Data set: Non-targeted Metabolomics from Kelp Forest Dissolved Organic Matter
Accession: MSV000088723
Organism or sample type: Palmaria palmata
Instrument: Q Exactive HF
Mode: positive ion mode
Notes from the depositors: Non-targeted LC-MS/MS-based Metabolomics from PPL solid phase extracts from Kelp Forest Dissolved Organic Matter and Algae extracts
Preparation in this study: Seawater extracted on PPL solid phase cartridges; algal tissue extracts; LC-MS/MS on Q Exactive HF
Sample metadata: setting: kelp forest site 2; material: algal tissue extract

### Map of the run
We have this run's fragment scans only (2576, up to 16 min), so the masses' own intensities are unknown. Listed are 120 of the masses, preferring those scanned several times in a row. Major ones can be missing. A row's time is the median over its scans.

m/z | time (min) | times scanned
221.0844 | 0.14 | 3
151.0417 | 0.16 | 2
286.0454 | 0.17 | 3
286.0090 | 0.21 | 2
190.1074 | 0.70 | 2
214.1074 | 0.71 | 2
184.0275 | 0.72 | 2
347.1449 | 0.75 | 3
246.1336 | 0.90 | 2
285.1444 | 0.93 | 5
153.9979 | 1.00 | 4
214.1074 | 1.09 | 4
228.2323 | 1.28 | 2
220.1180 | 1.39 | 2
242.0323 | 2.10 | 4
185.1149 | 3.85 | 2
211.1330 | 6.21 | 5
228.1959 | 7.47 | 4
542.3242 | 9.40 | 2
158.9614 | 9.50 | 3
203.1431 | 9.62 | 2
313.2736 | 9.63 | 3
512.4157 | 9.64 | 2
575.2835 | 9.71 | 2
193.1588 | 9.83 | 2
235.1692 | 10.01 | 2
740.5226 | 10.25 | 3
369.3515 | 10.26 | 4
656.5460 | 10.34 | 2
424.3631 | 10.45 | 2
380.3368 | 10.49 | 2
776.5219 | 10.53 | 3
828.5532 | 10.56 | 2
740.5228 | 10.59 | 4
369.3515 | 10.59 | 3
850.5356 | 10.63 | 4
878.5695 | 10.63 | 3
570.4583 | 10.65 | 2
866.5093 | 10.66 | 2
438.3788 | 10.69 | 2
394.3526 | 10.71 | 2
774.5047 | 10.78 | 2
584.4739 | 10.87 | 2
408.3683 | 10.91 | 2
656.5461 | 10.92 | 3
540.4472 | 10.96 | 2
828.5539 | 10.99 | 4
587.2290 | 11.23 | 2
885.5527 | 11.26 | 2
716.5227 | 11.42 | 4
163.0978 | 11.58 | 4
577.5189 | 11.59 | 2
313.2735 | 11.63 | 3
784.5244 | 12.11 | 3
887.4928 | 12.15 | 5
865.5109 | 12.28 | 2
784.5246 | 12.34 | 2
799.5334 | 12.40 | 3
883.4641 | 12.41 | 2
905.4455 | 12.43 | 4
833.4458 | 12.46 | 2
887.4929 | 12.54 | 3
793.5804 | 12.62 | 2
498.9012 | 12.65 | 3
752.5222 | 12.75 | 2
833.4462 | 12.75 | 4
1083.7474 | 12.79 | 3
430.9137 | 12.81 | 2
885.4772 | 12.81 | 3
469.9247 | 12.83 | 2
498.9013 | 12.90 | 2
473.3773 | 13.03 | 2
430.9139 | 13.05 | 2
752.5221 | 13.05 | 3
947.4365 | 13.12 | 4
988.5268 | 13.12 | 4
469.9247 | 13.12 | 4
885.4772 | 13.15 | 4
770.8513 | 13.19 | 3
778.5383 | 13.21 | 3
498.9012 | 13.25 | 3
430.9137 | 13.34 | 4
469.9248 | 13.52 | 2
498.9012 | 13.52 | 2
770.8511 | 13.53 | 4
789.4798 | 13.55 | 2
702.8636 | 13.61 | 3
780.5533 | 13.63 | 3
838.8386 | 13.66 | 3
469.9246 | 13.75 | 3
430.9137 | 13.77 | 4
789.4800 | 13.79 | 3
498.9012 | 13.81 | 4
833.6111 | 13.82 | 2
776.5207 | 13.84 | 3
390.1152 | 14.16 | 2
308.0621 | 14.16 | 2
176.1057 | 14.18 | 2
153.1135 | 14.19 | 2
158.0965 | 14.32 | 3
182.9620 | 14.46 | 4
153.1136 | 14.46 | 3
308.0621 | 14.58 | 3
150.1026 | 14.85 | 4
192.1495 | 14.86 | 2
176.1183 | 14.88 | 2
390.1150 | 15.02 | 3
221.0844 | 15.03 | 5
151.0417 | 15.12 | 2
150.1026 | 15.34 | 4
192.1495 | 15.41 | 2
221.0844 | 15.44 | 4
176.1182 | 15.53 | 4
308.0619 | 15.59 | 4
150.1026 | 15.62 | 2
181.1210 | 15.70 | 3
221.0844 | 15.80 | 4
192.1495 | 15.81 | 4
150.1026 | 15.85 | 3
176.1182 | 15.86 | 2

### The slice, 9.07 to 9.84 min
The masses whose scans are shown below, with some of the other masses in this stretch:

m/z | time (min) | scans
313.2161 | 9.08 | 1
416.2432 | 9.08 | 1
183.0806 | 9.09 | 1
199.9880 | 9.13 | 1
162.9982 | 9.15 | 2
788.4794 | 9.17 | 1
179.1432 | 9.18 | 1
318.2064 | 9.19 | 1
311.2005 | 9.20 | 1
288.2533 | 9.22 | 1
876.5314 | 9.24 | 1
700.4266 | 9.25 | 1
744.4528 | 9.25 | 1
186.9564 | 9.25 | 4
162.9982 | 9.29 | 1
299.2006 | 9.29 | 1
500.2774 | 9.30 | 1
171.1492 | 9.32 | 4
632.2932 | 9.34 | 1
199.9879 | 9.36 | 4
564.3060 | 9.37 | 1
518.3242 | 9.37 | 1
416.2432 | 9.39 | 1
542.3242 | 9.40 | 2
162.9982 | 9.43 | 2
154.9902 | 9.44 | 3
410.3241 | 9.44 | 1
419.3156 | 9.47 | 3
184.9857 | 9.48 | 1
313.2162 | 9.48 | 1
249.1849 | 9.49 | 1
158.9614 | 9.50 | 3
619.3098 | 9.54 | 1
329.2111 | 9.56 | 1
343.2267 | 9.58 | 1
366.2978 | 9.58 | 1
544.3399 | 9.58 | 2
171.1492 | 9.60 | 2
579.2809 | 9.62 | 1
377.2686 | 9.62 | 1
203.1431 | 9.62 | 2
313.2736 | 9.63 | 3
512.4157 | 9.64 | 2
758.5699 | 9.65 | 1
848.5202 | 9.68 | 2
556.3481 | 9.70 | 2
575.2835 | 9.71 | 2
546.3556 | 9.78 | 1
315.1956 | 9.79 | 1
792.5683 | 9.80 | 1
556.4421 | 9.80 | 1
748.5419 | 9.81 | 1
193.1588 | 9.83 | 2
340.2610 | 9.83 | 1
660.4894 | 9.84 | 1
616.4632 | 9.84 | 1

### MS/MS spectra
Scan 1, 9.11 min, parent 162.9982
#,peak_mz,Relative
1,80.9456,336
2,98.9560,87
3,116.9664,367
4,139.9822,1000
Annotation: Likely inorganic or metal-containing ion. Estimated probability 0.80.

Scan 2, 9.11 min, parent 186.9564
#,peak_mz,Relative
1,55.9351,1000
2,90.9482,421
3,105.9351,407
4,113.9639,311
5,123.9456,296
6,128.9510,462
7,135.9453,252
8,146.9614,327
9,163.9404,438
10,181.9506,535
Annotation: Likely inorganic or metal-containing ion. Estimated probability 0.80.

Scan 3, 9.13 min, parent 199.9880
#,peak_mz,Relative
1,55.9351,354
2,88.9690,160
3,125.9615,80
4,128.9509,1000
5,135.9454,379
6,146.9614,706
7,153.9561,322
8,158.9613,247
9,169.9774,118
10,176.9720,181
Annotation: Likely inorganic or metal-containing ion. Estimated probability 0.80.

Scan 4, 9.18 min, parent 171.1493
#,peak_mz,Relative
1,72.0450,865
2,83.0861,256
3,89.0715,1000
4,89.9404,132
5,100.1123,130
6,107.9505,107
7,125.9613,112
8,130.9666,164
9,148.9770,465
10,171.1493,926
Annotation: Ion C9H19N2O+, likely [M+H]+ of C9H18N2O; structure open. Estimated probability 0.88.
Possible structures for C9H18N2O [M+H]+ (probability): 3-Cyclohexyl-1,1-dimethylurea, CN(C)C(=O)NC1CCCCC1: 25%; not listed: 75%
Assigned peaks: 72.0450 C3H6NO+; 83.0861 C6H11+; 89.0715 C3H9N2O+; 100.1123 C6H14N+; 171.1493 C9H19N2O+ precursor

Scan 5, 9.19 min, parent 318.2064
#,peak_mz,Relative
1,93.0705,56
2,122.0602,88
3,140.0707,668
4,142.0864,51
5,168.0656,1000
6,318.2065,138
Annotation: The ion is C19H28NO3+. Estimated probability 0.98.
Assigned peaks: 93.0705 C7H9+; 122.0602 C7H8NO+; 140.0707 C7H10NO2+; 142.0864 C7H12NO2+; 168.0656 C8H10NO3+; 318.2065 C19H28NO3+ precursor

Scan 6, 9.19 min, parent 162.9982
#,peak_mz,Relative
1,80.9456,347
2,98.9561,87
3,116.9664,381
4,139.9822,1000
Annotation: Likely inorganic or metal-containing ion. Estimated probability 0.80.

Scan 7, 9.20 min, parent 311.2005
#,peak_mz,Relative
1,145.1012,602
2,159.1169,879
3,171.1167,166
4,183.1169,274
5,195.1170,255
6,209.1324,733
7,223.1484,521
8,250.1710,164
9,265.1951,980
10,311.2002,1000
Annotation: The ion is C21H27O2+. Estimated probability 0.99.
Assigned peaks: 145.1012 C11H13+; 159.1169 C12H15+; 171.1167 C13H15+; 183.1169 C14H15+; 195.1170 C15H15+; 209.1324 C16H17+; 223.1484 C17H19+; 265.1951 C20H25+; 311.2002 C21H27O2+ precursor

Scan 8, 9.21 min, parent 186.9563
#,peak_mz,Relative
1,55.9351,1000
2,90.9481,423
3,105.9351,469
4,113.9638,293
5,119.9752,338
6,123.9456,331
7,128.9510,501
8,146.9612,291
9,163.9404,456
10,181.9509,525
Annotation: Likely inorganic or metal-containing ion. Estimated probability 0.80.

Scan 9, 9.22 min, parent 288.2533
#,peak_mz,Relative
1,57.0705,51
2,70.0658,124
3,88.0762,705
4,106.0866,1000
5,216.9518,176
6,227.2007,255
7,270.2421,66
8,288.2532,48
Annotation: C16H33NO3, seen as [M+H]+. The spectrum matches Lauryl diethanolamide, CCCCCCCCCCCC(=O)N(CCO)CCO (MSI level 2). The spectrum does not place double bonds or branches.
Assigned peaks: 57.0705 C4H9+; 70.0658 C4H8N+; 88.0762 C4H10NO+; 106.0866 C4H12NO2+; 227.2007 C14H27O2+; 288.2532 C16H34NO3+ precursor

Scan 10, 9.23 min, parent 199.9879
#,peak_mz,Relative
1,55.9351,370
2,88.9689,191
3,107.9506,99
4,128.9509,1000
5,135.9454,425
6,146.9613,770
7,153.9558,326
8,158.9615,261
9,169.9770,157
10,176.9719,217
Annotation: Likely inorganic or metal-containing ion. Estimated probability 0.80.

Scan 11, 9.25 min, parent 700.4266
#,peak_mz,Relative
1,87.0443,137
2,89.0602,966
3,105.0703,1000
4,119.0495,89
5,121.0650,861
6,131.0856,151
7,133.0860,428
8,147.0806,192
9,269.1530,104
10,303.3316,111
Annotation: Ion C36H62NO12+, likely [M+NH4]+ of C36H58O12; structure open. Estimated probability 0.95.
Assigned peaks: 87.0443 C4H7O2+; 89.0602 C4H9O2+; 105.0703 C8H9+; 119.0495 C8H7O+; 121.0650 C8H9O+; 131.0856 C10H11+; 133.0860 C6H13O3+; 147.0806 C10H11O+

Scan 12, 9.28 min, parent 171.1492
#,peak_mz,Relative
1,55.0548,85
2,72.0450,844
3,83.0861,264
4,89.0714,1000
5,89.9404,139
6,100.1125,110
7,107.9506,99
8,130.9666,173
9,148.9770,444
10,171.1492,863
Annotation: Ion C9H19N2O+, likely [M+H]+ of C9H18N2O; structure open. Estimated probability 0.87.
Possible structures for C9H18N2O [M+H]+ (probability): 3-Cyclohexyl-1,1-dimethylurea, CN(C)C(=O)NC1CCCCC1: 24%; not listed: 76%
Assigned peaks: 55.0548 C4H7+; 72.0450 C3H6NO+; 83.0861 C6H11+; 89.0714 C3H9N2O+; 100.1125 C6H14N+; 171.1492 C9H19N2O+ precursor

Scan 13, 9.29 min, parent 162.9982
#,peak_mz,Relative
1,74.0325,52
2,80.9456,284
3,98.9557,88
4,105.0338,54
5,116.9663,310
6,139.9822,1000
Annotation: Likely inorganic or metal-containing ion. Estimated probability 0.80.

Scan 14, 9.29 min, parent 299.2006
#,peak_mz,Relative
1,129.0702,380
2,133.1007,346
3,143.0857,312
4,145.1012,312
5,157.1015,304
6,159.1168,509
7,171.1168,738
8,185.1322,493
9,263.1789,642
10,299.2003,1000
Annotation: The ion is C20H27O2+. Estimated probability 1.00.
Assigned peaks: 129.0702 C10H9+; 133.1007 C10H13+; 143.0857 C11H11+; 145.1012 C11H13+; 157.1015 C12H13+; 159.1168 C12H15+; 171.1168 C13H15+; 185.1322 C14H17+; 299.2003 C20H27O2+ precursor

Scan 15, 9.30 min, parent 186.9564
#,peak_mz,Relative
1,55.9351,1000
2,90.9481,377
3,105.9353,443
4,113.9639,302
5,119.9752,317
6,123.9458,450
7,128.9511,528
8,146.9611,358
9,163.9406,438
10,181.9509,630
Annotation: Likely inorganic or metal-containing ion. Estimated probability 0.80.

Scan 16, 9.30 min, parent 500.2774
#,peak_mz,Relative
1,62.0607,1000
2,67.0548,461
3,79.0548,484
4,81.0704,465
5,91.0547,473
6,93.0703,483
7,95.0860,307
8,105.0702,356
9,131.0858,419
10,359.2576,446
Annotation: Fragments are those of a lysophosphatidylethanolamine. Mass fits LPE 20:5, C25H42NO7P, as [M+H]+.
Assigned peaks: 62.0607 C2H8NO+; 67.0548 C5H7+; 79.0548 C6H7+; 81.0704 C6H9+; 91.0547 C7H7+; 93.0703 C7H9+; 95.0860 C7H11+; 105.0702 C8H9+; 131.0858 C10H11+

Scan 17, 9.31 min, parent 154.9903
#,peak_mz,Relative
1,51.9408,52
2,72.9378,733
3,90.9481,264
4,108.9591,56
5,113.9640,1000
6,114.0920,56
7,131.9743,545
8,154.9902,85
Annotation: Likely inorganic or metal-containing ion. Estimated probability 0.80.

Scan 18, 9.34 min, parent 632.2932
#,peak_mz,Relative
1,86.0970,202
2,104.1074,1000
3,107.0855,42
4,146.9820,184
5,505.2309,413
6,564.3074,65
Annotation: Low-mass fragments fit 104.1074 C5H14NO+, 86.0970 C5H12N+. Possible markers: 104.1074 (choline), 86.0970 (leucine or isoleucine immonium).

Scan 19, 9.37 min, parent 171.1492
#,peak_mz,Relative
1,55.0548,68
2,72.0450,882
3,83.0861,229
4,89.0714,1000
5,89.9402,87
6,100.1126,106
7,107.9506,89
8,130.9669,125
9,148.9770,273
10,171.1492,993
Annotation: Ion C9H19N2O+, likely [M+H]+ of C9H18N2O; structure open. Estimated probability 0.88.
Possible structures for C9H18N2O [M+H]+ (probability): 3-Cyclohexyl-1,1-dimethylurea, CN(C)C(=O)NC1CCCCC1: 25%; not listed: 75%
Assigned peaks: 55.0548 C4H7+; 72.0450 C3H6NO+; 83.0861 C6H11+; 89.0714 C3H9N2O+; 100.1126 C6H14N+; 171.1492 C9H19N2O+ precursor

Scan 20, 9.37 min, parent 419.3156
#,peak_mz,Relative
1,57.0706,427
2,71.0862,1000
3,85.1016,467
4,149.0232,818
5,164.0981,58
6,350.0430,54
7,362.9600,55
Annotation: Ion C26H43O4+, likely [M+H]+ of C26H42O4; structure open. Estimated probability 0.98. Likely class: Benzene and substituted derivatives.
Assigned peaks: 57.0706 C4H9+; 71.0862 C5H11+; 85.1016 C6H13+; 149.0232 C8H5O3+

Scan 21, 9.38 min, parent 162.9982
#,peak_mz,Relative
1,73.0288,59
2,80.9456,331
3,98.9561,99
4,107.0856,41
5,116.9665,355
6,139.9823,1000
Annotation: Likely inorganic or metal-containing ion. Estimated probability 0.80.

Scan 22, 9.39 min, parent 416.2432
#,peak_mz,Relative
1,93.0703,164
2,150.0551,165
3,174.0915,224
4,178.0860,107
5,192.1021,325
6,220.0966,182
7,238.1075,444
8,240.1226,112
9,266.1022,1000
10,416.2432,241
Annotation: Low-mass fragments fit 174.0915 C11H12NO+, 150.0551 C8H8NO2+, 93.0703 C7H9+.

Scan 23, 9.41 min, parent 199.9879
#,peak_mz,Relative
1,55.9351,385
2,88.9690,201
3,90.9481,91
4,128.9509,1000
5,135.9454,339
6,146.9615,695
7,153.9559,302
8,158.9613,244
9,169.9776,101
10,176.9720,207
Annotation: Likely inorganic or metal-containing ion. Estimated probability 0.80.

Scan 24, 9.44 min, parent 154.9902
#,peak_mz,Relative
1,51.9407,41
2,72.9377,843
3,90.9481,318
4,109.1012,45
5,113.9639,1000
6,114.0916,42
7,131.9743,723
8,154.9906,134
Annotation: Likely inorganic or metal-containing ion. Estimated probability 0.80.

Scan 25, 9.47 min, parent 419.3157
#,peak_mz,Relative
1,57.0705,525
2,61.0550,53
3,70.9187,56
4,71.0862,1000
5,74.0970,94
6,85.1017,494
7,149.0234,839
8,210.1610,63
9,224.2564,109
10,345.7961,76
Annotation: Ion C26H43O4+, likely [M+H]+ of C26H42O4; structure open. Estimated probability 0.96. Likely class: Benzene and substituted derivatives.
Assigned peaks: 57.0705 C4H9+; 71.0862 C5H11+; 85.1017 C6H13+; 149.0234 C8H5O3+

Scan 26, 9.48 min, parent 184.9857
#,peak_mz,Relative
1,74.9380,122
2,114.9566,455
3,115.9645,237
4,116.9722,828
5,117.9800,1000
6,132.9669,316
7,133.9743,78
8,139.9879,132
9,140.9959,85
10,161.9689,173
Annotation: Likely inorganic or metal-containing ion. Estimated probability 0.80.

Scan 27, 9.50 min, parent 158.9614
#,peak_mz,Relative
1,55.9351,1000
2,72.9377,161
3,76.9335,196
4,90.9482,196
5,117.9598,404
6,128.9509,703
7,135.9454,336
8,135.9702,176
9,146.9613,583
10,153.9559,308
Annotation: Likely salt cluster ion. Estimated probability 0.80.

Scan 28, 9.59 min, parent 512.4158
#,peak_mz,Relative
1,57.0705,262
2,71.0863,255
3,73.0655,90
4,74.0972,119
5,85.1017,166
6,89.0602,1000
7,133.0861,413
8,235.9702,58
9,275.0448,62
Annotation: [M+NH4]+ of C26H54O8; a weak lead is Dodecylheptaglycol, CCCCCCCCCCCCOCCOCCOCCOCCOCCOCCOCCO or something close to it. Estimated probability 0.51.
Assigned peaks: 57.0705 C4H9+; 71.0863 C5H11+; 73.0655 C4H9O+; 85.1017 C6H13+; 89.0602 C4H9O2+; 133.0861 C6H13O3+

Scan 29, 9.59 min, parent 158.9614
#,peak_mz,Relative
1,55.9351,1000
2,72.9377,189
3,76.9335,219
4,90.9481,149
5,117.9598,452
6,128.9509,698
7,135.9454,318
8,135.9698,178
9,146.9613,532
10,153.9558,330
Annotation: Likely salt cluster ion. Estimated probability 0.80.

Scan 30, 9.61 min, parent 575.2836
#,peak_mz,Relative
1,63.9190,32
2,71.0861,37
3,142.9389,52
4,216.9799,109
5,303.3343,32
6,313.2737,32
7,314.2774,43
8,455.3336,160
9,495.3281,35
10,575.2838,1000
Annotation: Neutral losses: SO3 to 495.3281. Low-mass fragments fit 71.0861 C5H11+.

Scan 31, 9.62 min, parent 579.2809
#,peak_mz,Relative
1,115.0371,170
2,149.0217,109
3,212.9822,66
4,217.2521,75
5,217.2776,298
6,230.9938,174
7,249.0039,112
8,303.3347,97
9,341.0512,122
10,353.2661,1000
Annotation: Tentative composition C25H48NaO11S+.

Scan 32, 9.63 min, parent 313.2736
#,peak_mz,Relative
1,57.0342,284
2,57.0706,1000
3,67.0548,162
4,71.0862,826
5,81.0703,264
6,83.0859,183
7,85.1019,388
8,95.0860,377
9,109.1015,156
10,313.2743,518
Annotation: Likely the lipid MG 16:0 (C19H38O4, [M+H-H2O]+). Estimated probability 0.84.
Assigned peaks: 57.0342 C3H5O+; 57.0706 C4H9+; 67.0548 C5H7+; 71.0862 C5H11+; 81.0703 C6H9+; 83.0859 C6H11+; 85.1019 C6H13+; 95.0860 C7H11+; 109.1015 C8H13+; 313.2743 C19H37O3+ precursor

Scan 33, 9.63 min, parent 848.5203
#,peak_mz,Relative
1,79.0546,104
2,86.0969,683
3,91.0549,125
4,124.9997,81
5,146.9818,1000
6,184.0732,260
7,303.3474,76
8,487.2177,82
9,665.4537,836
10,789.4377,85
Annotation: Ion C48H76NNaO8P+, likely [M+Na]+ of C48H76NO8P; structure open. Estimated probability 0.94.
Assigned peaks: 79.0546 C6H7+; 86.0969 C5H12N+; 91.0549 C7H7+; 146.9818 C2H5NaO4P+; 665.4537 C36H67NaO7P+

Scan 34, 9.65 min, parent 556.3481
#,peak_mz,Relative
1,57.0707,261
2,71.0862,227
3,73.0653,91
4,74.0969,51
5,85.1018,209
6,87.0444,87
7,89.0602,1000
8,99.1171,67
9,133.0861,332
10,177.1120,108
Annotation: Tentative composition C29H50NO9+. This scan alone may not settle the call. Estimated probability 0.77.
Assigned peaks: 57.0707 C4H9+; 71.0862 C5H11+; 73.0653 C4H9O+; 74.0969 C4H12N+; 85.1018 C6H13+; 87.0444 C4H7O2+; 89.0602 C4H9O2+; 99.1171 C7H15+; 133.0861 C6H13O3+; 177.1120 C8H17O4+

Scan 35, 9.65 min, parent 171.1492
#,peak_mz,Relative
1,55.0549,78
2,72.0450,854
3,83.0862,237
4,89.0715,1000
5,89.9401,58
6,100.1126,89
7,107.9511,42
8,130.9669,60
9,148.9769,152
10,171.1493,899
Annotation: Ion C9H19N2O+, likely [M+H]+ of C9H18N2O; structure open. Estimated probability 0.89.
Possible structures for C9H18N2O [M+H]+ (probability): 3-Cyclohexyl-1,1-dimethylurea, CN(C)C(=O)NC1CCCCC1: 14%; not listed: 86%
Assigned peaks: 55.0549 C4H7+; 72.0450 C3H6NO+; 83.0862 C6H11+; 89.0715 C3H9N2O+; 100.1126 C6H14N+; 171.1493 C9H19N2O+ precursor

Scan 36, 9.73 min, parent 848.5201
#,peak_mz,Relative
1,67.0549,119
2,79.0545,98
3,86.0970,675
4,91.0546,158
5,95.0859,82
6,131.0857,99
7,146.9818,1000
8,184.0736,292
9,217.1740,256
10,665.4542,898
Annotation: Ion C48H76NNaO8P+, likely [M+Na]+ of C48H76NO8P; structure open. Estimated probability 0.94.
Assigned peaks: 67.0549 C5H7+; 79.0545 C6H7+; 86.0970 C5H12N+; 91.0546 C7H7+; 95.0859 C7H11+; 131.0857 C10H11+; 146.9818 C2H5NaO4P+

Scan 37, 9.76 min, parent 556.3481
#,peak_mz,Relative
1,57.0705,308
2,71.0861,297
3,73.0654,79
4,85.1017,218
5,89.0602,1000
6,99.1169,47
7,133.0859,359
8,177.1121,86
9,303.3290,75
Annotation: Tentative composition C29H50NO9+. This scan alone may not settle the call. Estimated probability 0.77.
Assigned peaks: 57.0705 C4H9+; 71.0861 C5H11+; 73.0654 C4H9O+; 85.1017 C6H13+; 89.0602 C4H9O2+; 99.1169 C7H15+; 133.0859 C6H13O3+; 177.1121 C8H17O4+

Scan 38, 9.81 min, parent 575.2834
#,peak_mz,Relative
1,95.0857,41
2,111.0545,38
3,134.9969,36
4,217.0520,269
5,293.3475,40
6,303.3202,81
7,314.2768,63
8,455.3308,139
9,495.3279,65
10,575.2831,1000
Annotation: Neutral losses: SO3 to 495.3279. Low-mass fragments fit 95.0857 C7H11+.

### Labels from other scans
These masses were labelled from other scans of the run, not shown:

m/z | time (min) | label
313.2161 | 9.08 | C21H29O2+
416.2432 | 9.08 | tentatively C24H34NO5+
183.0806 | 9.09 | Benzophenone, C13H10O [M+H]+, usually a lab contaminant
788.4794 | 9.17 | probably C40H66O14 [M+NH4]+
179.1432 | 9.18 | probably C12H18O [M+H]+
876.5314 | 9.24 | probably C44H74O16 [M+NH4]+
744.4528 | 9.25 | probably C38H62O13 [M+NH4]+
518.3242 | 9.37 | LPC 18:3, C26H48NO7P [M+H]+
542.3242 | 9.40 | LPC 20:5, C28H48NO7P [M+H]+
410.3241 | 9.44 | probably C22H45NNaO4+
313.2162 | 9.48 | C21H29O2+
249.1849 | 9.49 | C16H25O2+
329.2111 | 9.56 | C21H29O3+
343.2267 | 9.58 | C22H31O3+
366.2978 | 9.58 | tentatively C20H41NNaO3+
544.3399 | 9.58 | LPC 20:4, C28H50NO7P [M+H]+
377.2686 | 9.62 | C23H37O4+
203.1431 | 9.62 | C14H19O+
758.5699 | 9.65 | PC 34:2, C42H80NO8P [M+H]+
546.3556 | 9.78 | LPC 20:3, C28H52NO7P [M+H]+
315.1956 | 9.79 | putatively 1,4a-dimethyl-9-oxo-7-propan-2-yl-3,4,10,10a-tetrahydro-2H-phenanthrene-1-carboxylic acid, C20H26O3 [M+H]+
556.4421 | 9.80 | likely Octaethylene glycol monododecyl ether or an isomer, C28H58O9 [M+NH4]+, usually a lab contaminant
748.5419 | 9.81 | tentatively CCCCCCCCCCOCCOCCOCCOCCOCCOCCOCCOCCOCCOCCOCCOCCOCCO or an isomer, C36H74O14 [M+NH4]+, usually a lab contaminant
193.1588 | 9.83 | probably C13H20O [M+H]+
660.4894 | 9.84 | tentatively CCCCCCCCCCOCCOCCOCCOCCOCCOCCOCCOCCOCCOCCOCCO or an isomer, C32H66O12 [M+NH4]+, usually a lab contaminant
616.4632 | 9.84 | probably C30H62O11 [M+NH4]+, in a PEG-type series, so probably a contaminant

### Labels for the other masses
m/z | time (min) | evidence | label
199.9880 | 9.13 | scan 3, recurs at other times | probably an inorganic or metal-containing ion (perhaps background, or a peak's tail)
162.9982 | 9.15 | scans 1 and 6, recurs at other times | probably an inorganic or metal-containing ion (perhaps background, or a peak's tail)
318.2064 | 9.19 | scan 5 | C19H28NO3+
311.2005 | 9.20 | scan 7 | C21H27O2+
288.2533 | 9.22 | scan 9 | putatively Lauryl diethanolamide or an isomer, C16H33NO3 [M+H]+, usually a lab contaminant
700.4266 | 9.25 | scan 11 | probably C36H58O12 [M+NH4]+
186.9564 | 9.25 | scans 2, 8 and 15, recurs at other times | probably an inorganic or metal-containing ion (perhaps background, or a peak's tail)
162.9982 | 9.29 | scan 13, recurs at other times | probably an inorganic or metal-containing ion (perhaps background, or a peak's tail)
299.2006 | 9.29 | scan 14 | C20H27O2+
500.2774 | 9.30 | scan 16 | LPE 20:5, C25H42NO7P [M+H]+
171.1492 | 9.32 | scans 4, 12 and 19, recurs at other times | probably C9H18N2O [M+H]+ (perhaps background, or a peak's tail)
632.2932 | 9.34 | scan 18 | not assigned
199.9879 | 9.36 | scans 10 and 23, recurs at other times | probably an inorganic or metal-containing ion (perhaps background, or a peak's tail)
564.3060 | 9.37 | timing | probably [M+Na]+ of the molecule that gives 542.3242 (LPC 20:5)
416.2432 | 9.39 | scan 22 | not assigned
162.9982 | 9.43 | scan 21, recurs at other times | probably an inorganic or metal-containing ion (perhaps background, or a peak's tail)
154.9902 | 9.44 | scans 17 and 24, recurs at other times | probably an inorganic or metal-containing ion (perhaps background, or a peak's tail)
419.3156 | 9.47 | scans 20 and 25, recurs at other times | probably C26H42O4 [M+H]+ (perhaps background, or a peak's tail)
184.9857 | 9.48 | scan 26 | probably an inorganic or metal-containing ion
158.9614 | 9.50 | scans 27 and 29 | probably a salt cluster ion
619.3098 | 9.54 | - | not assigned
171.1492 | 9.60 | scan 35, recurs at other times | probably C9H18N2O [M+H]+ (perhaps background, or a peak's tail)
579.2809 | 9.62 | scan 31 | tentatively C25H48NaO11S+
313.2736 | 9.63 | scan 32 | likely MG 16:0, C19H38O4 [M+H-H2O]+
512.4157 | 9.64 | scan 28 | tentatively Dodecylheptaglycol or an isomer, C26H54O8 [M+NH4]+, usually a lab contaminant
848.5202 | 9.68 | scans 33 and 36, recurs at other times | probably C48H76NO8P [M+Na]+ (perhaps background, or a peak's tail)
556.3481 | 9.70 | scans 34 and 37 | tentatively C29H50NO9+
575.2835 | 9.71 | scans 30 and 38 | not assigned
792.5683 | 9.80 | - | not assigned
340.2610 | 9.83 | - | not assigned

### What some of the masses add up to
- At 9.40 min, 2 masses probably come from one molecule, LPC 20:5 (C28H48NO7P): 542.3242 [M+H]+ and 564.3060 [M+Na]+.